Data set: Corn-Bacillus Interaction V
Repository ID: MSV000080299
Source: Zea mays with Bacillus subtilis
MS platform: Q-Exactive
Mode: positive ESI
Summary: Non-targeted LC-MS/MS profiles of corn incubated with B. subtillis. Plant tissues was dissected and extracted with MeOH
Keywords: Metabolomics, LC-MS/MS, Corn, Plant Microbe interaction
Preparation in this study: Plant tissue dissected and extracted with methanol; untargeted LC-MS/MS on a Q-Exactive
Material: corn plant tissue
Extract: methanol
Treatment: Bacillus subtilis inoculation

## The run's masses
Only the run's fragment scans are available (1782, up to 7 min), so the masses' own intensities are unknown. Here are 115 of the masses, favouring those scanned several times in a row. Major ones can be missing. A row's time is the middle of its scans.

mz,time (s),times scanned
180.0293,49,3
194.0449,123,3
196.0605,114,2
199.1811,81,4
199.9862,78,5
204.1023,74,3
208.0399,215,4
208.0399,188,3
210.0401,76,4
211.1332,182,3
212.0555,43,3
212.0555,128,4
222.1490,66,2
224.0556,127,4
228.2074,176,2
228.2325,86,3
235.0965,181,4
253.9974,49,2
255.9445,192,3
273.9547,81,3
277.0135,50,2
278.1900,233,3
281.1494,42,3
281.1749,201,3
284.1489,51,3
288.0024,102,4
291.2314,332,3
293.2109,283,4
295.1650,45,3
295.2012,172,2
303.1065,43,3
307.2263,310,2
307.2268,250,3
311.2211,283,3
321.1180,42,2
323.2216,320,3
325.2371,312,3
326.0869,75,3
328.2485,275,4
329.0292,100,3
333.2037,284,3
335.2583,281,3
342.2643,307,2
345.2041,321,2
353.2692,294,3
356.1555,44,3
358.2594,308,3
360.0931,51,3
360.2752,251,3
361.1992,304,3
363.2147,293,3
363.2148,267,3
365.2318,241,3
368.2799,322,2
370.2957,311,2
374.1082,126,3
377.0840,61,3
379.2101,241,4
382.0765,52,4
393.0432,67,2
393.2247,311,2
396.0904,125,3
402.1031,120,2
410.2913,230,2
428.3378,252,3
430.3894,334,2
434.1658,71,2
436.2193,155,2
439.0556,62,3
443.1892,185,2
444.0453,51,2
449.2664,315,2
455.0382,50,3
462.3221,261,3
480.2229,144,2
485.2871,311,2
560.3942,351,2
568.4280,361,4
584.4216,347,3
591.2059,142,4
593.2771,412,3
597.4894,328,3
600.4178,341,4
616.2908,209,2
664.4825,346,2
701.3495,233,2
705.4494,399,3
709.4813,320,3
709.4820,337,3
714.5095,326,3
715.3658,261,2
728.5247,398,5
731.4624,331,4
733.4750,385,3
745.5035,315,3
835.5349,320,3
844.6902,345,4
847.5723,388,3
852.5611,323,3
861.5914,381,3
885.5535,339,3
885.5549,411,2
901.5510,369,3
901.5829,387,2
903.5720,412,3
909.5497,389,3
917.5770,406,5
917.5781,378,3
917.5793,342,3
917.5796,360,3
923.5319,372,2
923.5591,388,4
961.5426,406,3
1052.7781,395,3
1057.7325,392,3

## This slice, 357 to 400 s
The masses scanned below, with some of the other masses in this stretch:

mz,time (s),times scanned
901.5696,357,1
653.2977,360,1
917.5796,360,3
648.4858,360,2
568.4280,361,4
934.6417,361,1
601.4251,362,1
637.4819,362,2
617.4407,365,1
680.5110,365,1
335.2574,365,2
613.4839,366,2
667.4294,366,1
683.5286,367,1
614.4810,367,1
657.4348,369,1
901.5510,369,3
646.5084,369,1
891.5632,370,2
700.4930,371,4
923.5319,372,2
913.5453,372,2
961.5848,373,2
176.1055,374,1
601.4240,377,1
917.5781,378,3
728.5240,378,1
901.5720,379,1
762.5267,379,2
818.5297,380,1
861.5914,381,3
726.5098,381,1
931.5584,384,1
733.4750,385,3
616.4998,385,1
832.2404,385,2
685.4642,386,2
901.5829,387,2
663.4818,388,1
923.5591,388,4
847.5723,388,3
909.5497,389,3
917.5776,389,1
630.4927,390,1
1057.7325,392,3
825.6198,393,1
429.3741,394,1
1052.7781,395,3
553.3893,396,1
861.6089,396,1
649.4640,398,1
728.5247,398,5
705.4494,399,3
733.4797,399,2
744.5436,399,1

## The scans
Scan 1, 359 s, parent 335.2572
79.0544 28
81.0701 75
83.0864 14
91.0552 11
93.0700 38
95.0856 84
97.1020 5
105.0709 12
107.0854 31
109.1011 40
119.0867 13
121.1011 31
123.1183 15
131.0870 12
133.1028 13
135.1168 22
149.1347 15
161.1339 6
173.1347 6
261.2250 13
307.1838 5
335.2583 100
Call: Tentatively the lipid MG 18:3 (C21H36O4, [M+H-H2O]+). Estimated probability 0.68.
Peak assignments: m/z 79.0544 C6H7+; m/z 81.0701 C6H9+; m/z 83.0864 C6H11+; m/z 91.0552 C7H7+; m/z 93.0700 C7H9+; m/z 95.0856 C7H11+; m/z 97.1020 C7H13+; m/z 105.0709 C8H9+; m/z 107.0854 C8H11+; m/z 109.1011 C8H13+; m/z 121.1011 C9H13+; m/z 135.1168 C10H15+; m/z 335.2583 C21H35O3+ precursor

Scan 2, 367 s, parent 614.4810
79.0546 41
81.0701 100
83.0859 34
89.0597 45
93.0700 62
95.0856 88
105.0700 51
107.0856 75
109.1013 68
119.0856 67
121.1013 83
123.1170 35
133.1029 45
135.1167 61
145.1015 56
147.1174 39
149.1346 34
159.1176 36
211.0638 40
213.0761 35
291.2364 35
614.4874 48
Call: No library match. Formula: undetermined. Low-mass fragments fit 159.1176 C12H15+, 147.1174 C11H15+, 145.1015 C11H13+, 135.1167 C10H15+, 123.1170 C9H15+, 121.1013 C9H13+, 119.0856 C9H11+, 109.1013 C8H13+, 107.0856 C8H11+, 105.0700 C8H9+, 95.0856 C7H11+, 93.0700 C7H9+, 89.0597 C4H9O2+, 83.0859 C6H11+, 81.0701 C6H9+, 79.0546 C6H7+. Possible markers: 89.0597 (polyethylene glycol unit).

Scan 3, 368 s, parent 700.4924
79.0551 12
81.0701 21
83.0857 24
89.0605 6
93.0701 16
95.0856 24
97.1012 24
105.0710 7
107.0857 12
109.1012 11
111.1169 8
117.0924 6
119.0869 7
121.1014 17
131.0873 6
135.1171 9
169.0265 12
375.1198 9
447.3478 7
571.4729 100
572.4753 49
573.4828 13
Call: C38H71NO8P+; most likely C38H67O8P as [M+NH4]+. No structure assigned. Estimated probability 0.90.
Peak assignments: m/z 79.0551 C6H7+; m/z 81.0701 C6H9+; m/z 83.0857 C6H11+; m/z 93.0701 C7H9+; m/z 95.0856 C7H11+; m/z 97.1012 C7H13+; m/z 107.0857 C8H11+; m/z 109.1012 C8H13+; m/z 111.1169 C8H15+; m/z 121.1014 C9H13+; m/z 135.1171 C10H15+; m/z 169.0265 C4H10O5P+; m/z 375.1198 C16H24O8P+; m/z 447.3478 C28H47O4+; m/z 571.4729 C37H63O4+

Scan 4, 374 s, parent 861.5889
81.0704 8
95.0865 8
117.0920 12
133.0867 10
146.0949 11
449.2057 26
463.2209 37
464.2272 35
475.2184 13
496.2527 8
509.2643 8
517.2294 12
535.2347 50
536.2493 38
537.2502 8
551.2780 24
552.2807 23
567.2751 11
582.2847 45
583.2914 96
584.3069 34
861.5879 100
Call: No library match. Formula: undetermined. Low-mass fragments fit 133.0867 C6H13O3+, 81.0704 C6H9+.

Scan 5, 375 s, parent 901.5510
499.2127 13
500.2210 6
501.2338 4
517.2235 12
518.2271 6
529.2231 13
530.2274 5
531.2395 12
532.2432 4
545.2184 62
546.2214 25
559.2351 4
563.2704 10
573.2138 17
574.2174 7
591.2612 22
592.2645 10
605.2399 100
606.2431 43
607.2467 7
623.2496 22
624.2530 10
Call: Ion formula probably C55H73N4O7+. A better scan would help confirm this. Estimated probability 0.61.
Chance of each structure for C55H72N4O7 [M+H]+: 0.19 C=Cc1c(C)c2cc3nc(c4c5[nH]c(cc6nc(cc1[nH]2)C(C=O)=C6CC)c(C)c5C(=O)C4(O)C(=O)OC)C(CCC(=O)OCC=C(C)CCCC(C)CCCC(C)CCCC(C)C)C3C; 0.81 not listed
Peak assignments: m/z 501.2338 C25H33N4O7+; m/z 545.2184 C33H29N4O4+; m/z 559.2351 C34H31N4O4+; m/z 573.2138 C34H29N4O5+; m/z 591.2612 C35H35N4O5+; m/z 605.2399 C35H33N4O6+; m/z 623.2496 C35H35N4O7+

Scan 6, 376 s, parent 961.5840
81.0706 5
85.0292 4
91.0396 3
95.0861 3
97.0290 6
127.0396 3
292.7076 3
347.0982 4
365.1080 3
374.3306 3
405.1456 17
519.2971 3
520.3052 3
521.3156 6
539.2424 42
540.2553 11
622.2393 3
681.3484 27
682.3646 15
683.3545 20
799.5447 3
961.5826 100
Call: Ion formula probably C48H85N2O17+. Estimated probability 0.70.
Peak assignments: m/z 81.0706 C6H9+; m/z 85.0292 C4H5O2+; m/z 91.0396 C3H7O3+; m/z 95.0861 C7H11+; m/z 97.0290 C5H5O2+; m/z 127.0396 C6H7O3+; m/z 347.0982 C14H19O10+; m/z 405.1456 C23H21N2O5+; m/z 519.2971 C29H43O8+; m/z 682.3646 C31H56NO15+; m/z 683.3545 C34H53NO13+•; m/z 961.5826 C48H85N2O17+ precursor

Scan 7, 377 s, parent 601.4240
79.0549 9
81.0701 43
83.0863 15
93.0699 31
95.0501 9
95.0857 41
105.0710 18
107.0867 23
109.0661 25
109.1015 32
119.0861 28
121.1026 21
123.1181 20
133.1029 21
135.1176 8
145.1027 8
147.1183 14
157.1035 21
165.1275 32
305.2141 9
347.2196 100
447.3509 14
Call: The ion is C40H57O4+. A better scan would help confirm this.

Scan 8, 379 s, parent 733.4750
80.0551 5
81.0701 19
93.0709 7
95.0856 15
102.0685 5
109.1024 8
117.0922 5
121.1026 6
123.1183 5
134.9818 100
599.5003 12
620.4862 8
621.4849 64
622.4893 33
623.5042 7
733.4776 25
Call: Tentatively CCCCCC=CCC=CCCCCCCCC(=O)OCC(COP(=O)(O)OC)OC(=O)CCCCCCCC=CCC=CCCCCC or a related isomer (C40H71O8P, [M+Na]+). A better scan would help confirm this. Estimated probability 0.56.
Peak assignments: m/z 81.0701 C6H9+; m/z 93.0709 C7H9+; m/z 95.0856 C7H11+; m/z 134.9818 CH5NaO4P+; m/z 599.5003 C37H68NaO4+; m/z 623.5042 C39H68NaO4+; m/z 733.4776 C40H71NaO8P+ precursor

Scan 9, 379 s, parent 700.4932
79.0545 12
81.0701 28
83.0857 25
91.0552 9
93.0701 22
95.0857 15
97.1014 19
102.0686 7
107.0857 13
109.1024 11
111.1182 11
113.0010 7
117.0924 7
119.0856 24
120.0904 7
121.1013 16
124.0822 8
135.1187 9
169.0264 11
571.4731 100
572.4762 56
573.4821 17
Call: C38H71NO8P+; most likely C38H67O8P as [M+NH4]+. No structure assigned. Estimated probability 0.89.
Peak assignments: m/z 79.0545 C6H7+; m/z 81.0701 C6H9+; m/z 83.0857 C6H11+; m/z 91.0552 C7H7+; m/z 93.0701 C7H9+; m/z 95.0857 C7H11+; m/z 97.1014 C7H13+; m/z 107.0857 C8H11+; m/z 119.0856 C9H11+; m/z 121.1013 C9H13+; m/z 169.0264 C4H10O5P+; m/z 571.4731 C37H63O4+

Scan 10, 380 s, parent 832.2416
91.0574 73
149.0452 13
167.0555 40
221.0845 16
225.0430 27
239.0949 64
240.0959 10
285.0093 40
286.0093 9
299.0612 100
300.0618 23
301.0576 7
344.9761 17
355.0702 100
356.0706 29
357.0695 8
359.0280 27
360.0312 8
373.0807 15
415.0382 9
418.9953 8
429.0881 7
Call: Reads as siloxane background ion. Estimated probability 0.95.

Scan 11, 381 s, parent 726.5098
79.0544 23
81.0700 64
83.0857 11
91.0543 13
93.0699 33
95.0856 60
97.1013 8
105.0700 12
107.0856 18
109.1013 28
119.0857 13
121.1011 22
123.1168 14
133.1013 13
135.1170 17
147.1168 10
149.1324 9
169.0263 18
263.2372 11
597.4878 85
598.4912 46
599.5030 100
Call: Tentatively CCC=CCC=CCC=CCCCCCCCC(=O)OC(COC(=O)CCCCCCCC=CCC=CCCCCC)COP(=O)(O)OC or a related isomer (C40H69O8P, [M+NH4]+). Estimated probability 0.64.
Peak assignments: m/z 79.0544 C6H7+; m/z 81.0700 C6H9+; m/z 83.0857 C6H11+; m/z 91.0543 C7H7+; m/z 93.0699 C7H9+; m/z 95.0856 C7H11+; m/z 97.1013 C7H13+; m/z 105.0700 C8H9+; m/z 107.0856 C8H11+; m/z 109.1013 C8H13+; m/z 119.0857 C9H11+; m/z 121.1011 C9H13+; m/z 123.1168 C9H15+; m/z 133.1013 C10H13+; m/z 135.1170 C10H15+; m/z 147.1168 C11H15+; m/z 149.1324 C11H17+; m/z 169.0263 C4H10O5P+; m/z 263.2372 C18H31O+; m/z 599.5030 C39H67O4+

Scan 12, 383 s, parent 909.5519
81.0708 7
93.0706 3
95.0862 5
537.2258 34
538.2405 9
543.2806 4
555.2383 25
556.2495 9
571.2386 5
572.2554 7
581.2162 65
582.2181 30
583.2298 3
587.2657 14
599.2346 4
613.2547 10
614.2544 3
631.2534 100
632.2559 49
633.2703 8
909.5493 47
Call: Ion formula probably C55H74N4NaO6+. This ion alone may not settle the call. Estimated probability 0.70.
Peak assignments: m/z 81.0708 C6H9+; m/z 95.0862 C7H11+; m/z 538.2405 C37H32NO3+; m/z 556.2495 C37H34NO4+; m/z 572.2554 C36H34N3O4+; m/z 581.2162 C34H30N4NaO4+; m/z 613.2547 C38H38NaO6+; m/z 909.5493 C55H74N4NaO6+ precursor

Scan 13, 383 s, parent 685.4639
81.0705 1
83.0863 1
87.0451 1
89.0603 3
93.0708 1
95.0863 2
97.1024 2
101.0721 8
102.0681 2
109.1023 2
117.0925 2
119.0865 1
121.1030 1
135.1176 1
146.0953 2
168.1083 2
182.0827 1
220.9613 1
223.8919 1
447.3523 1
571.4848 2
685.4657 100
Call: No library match. Formula: undetermined. Low-mass fragments fit 135.1176 C10H15+, 95.0863 C7H11+, 89.0603 C4H9O2+, 83.0863 C6H11+, 81.0705 C6H9+. Possible markers: 89.0603 (polyethylene glycol unit).

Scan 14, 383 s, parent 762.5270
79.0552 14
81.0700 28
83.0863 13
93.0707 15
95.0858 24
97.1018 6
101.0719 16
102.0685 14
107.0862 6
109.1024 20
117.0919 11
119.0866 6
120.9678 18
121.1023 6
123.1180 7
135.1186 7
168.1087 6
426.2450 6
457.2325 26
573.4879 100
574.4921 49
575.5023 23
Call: Ion formula probably C40H77NO10P+. Estimated probability 0.85. Class: Glycerophospholipids.
Peak assignments: m/z 79.0552 C6H7+; m/z 81.0700 C6H9+; m/z 83.0863 C6H11+; m/z 93.0707 C7H9+; m/z 95.0858 C7H11+; m/z 97.1018 C7H13+; m/z 107.0862 C8H11+; m/z 117.0919 C6H13O2+; m/z 119.0866 C9H11+; m/z 120.9678 C2H2O4P+; m/z 573.4879 C37H65O4+; m/z 575.5023 C37H67O4+

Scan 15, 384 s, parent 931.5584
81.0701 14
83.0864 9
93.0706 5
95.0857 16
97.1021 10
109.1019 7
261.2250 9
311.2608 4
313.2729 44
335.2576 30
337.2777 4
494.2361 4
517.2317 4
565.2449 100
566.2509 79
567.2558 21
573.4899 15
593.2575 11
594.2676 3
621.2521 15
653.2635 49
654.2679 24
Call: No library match. Formula: undetermined. Low-mass fragments fit 109.1019 C8H13+, 95.0857 C7H11+, 81.0701 C6H9+.

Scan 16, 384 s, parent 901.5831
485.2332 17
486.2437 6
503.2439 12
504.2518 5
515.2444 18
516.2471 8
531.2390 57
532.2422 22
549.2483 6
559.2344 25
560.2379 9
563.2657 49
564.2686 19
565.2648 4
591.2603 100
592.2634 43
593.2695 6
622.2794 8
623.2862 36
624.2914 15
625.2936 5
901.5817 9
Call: C56H77N4O6+; most likely C56H76N4O6 as [M+H]+. No structure assigned. Estimated probability 0.74.
Chance of each structure for C56H76N4O6 [M+H]+: 0.19 C=CC1=C(C)C2=NC1=CC1=NC(=CC3=C(C)C4=C(O)C(OC)(C(=O)OC)C(=C5NC(=C2)C(C)C5CCC(=O)OCC=C(C)CCCC(C)CCCC(C)CCCC(C)C)C4=N3)C(CC)=C1C; 0.81 not listed
Peak assignments: m/z 486.2437 C34H32NO2+; m/z 531.2390 C33H31N4O3+; m/z 549.2483 C33H33N4O4+; m/z 559.2344 C34H31N4O4+; m/z 563.2657 C34H35N4O4+; m/z 591.2603 C35H35N4O5+; m/z 623.2862 C36H39N4O6+; m/z 901.5817 C56H77N4O6+ precursor

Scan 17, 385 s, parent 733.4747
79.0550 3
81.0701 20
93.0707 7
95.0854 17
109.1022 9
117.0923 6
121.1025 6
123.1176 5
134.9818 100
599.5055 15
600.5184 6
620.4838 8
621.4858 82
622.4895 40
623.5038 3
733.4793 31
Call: Tentatively CCCCCC=CCC=CCCCCCCCC(=O)OCC(COP(=O)(O)OC)OC(=O)CCCCCCCC=CCC=CCCCCC or a related isomer (C40H71O8P, [M+Na]+). A better scan would help confirm this. Estimated probability 0.52.
Peak assignments: m/z 81.0701 C6H9+; m/z 93.0707 C7H9+; m/z 95.0854 C7H11+; m/z 109.1022 C8H13+; m/z 123.1176 C9H15+; m/z 134.9818 CH5NaO4P+; m/z 599.5055 C39H67O4+; m/z 733.4793 C40H71NaO8P+ precursor

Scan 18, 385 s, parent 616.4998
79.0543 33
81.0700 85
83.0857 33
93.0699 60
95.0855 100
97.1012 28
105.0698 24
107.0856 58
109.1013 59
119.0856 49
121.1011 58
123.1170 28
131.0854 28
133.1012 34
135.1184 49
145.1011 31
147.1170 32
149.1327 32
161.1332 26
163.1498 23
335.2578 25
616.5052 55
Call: Ion formula probably C39H67O5+.

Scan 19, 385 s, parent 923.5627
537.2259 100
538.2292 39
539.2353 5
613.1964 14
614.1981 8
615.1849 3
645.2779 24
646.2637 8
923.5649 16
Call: Ion formula probably C56H76N4NaO6+. This ion alone may not settle the call. Estimated probability 0.72.

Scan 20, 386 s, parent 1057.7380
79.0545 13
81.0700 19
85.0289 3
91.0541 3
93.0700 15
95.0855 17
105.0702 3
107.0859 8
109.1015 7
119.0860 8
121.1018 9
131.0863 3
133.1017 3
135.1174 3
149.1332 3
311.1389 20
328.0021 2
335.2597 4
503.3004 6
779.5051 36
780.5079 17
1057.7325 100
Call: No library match. Formula: undetermined. Low-mass fragments fit 149.1332 C11H17+, 135.1174 C10H15+, 133.1017 C10H13+, 131.0863 C10H11+, 121.1018 C9H13+, 119.0860 C9H11+, 109.1015 C8H13+, 107.0859 C8H11+, 105.0702 C8H9+, 95.0855 C7H11+, 93.0700 C7H9+, 91.0541 C7H7+, 85.0289 C4H5O2+, 81.0700 C6H9+, 79.0545 C6H7+.

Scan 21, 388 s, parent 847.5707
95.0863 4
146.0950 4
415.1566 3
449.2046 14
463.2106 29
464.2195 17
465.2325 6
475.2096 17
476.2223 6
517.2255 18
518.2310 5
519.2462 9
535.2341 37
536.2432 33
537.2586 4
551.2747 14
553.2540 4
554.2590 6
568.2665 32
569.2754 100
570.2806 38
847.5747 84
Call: Ion formula probably C53H75N4O5+. Estimated probability 0.67.
Peak assignments: m/z 95.0863 C7H11+; m/z 463.2106 C26H29N3O5+•; m/z 464.2195 C26H30N3O5+; m/z 465.2325 C34H29N2+; m/z 475.2096 C27H29N3O5+•; m/z 476.2223 C32H30NO3+; m/z 517.2255 C34H31NO4+•; m/z 535.2341 C32H31N4O4+; m/z 536.2432 C34H34NO5+; m/z 568.2665 C33H36N4O5+•; m/z 569.2754 C33H37N4O5+; m/z 847.5747 C53H75N4O5+ precursor

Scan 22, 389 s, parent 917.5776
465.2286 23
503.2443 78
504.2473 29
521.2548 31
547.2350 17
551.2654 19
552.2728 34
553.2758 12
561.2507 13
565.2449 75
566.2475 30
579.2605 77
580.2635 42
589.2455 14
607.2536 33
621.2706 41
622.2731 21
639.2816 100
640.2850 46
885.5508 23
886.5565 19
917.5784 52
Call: Ion formula probably C56H77N4O7+. Estimated probability 0.54.
Chance of each structure for C56H76N4O7 [M+H]+: 0.26 C=Cc1c(C)c2cc3nc(c4c5nc(cc6[nH]c(cc1[nH]2)c(C)c6CC)C(C)=C5C(=O)OC4(OC)C(=O)OC)C(CCC(=O)OCC=C(C)CCCC(C)CCCC(C)CCCC(C)C)C3C; 0.04 C=Cc1c2[nH]c(c1C)C=C1N=C(C(=C(O)C(=O)OC)C3=NC(=CC4=NC(=C2)C(C)=C4CC)C(C)=C3C(=O)OC)C(CCC(=O)OCC=C(C)CCCC(C)CCCC(C)CCCC(C)C)C1C; 0.70 not listed
Peak assignments: m/z 547.2350 C33H31N4O4+; m/z 551.2654 C33H35N4O4+; m/z 561.2507 C34H33N4O4+; m/z 565.2449 C33H33N4O5+; m/z 579.2605 C34H35N4O5+; m/z 589.2455 C35H33N4O5+; m/z 607.2536 C35H35N4O6+; m/z 621.2706 C36H37N4O6+; m/z 639.2816 C36H39N4O7+; m/z 885.5508 C55H73N4O6+; m/z 917.5784 C56H77N4O7+ precursor

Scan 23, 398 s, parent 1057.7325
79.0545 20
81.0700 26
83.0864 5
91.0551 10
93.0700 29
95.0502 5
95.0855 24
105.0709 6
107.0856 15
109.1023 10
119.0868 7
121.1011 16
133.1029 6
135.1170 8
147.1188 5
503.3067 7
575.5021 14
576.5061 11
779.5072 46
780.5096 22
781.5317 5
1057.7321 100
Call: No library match. Formula: undetermined. Low-mass fragments fit 135.1170 C10H15+, 121.1011 C9H13+, 107.0856 C8H11+, 95.0855 C7H11+, 93.0700 C7H9+, 81.0700 C6H9+, 79.0545 C6H7+.

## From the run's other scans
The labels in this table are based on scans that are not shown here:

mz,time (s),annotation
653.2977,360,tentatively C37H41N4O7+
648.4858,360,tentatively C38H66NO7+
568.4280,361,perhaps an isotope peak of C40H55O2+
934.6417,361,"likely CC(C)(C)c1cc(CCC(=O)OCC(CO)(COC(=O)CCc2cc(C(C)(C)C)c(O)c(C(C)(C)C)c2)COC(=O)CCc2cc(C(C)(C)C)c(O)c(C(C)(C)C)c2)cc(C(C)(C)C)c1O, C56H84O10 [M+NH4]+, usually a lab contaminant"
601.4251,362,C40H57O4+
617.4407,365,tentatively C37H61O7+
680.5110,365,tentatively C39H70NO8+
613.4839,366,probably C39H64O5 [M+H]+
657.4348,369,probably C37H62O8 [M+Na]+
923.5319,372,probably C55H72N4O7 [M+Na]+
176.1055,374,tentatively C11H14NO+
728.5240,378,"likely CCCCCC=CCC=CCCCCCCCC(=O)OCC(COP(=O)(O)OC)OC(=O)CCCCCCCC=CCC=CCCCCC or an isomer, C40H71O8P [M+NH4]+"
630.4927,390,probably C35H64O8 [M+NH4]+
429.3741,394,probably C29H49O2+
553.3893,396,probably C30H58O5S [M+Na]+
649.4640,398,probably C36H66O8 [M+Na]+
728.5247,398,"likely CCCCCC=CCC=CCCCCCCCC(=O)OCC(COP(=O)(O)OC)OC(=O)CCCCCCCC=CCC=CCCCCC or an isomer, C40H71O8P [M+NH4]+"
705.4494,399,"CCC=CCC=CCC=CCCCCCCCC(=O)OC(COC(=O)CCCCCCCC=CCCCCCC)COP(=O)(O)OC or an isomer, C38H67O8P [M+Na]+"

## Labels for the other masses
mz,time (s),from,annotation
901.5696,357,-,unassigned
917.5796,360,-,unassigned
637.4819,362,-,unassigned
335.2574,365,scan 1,"tentatively MG 18:3, C21H36O4 [M+H-H2O]+"
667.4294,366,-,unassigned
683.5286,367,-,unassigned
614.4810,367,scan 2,unassigned
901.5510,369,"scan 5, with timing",probably [M+H]+ of the molecule that gives 923.5319 (C55H72N4O7)
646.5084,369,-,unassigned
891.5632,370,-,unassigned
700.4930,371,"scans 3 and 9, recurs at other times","probably C38H67O8P [M+NH4]+ (perhaps background, or a peak's tail)"
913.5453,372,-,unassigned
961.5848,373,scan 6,tentatively C48H85N2O17+
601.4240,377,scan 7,probably C40H57O4+
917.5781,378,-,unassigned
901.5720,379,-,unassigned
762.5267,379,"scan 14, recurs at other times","tentatively C40H77NO10P+ (perhaps background, or a peak's tail)"
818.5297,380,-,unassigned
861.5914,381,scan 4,unassigned
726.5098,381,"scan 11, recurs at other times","tentatively CCC=CCC=CCC=CCCCCCCCC(=O)OC(COC(=O)CCCCCCCC=CCC=CCCCCC)COP(=O)(O)OC or an isomer, C40H69O8P [M+NH4]+ (perhaps background, or a peak's tail)"
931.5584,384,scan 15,unassigned
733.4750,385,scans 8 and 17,"tentatively CCCCCC=CCC=CCCCCCCCC(=O)OCC(COP(=O)(O)OC)OC(=O)CCCCCCCC=CCC=CCCCCC or an isomer, C40H71O8P [M+Na]+"
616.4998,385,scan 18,perhaps an isotope peak of C39H67O5+
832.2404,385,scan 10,probably a siloxane background ion
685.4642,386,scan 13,unassigned
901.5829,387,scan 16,probably C56H76N4O6 [M+H]+
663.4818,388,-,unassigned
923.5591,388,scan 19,tentatively C56H76N4NaO6+
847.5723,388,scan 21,tentatively C53H75N4O5+
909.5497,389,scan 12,tentatively C55H74N4NaO6+
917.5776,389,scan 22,tentatively C56H77N4O7+
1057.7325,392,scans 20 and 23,unassigned
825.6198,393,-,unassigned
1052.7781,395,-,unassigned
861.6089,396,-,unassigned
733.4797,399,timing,probably [M+Na]+ of the molecule that gives 728.5247 (C40H71O8P)
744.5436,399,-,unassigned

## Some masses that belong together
- At 372 s, 2 masses probably come from one molecule, C55H72N4O7: 923.5319 [M+Na]+ and 901.5510 [M+H]+.
- At 398 s, 2 masses probably come from one molecule, likely CCCCCC=CCC=CCCCCCCCC(=O)OCC(COP(=O)(O)OC)OC(=O)CCCCCCCC=CCC=CCCCCC or an isomer (C40H71O8P): 728.5247 [M+NH4]+ and 733.4797 [M+Na]+.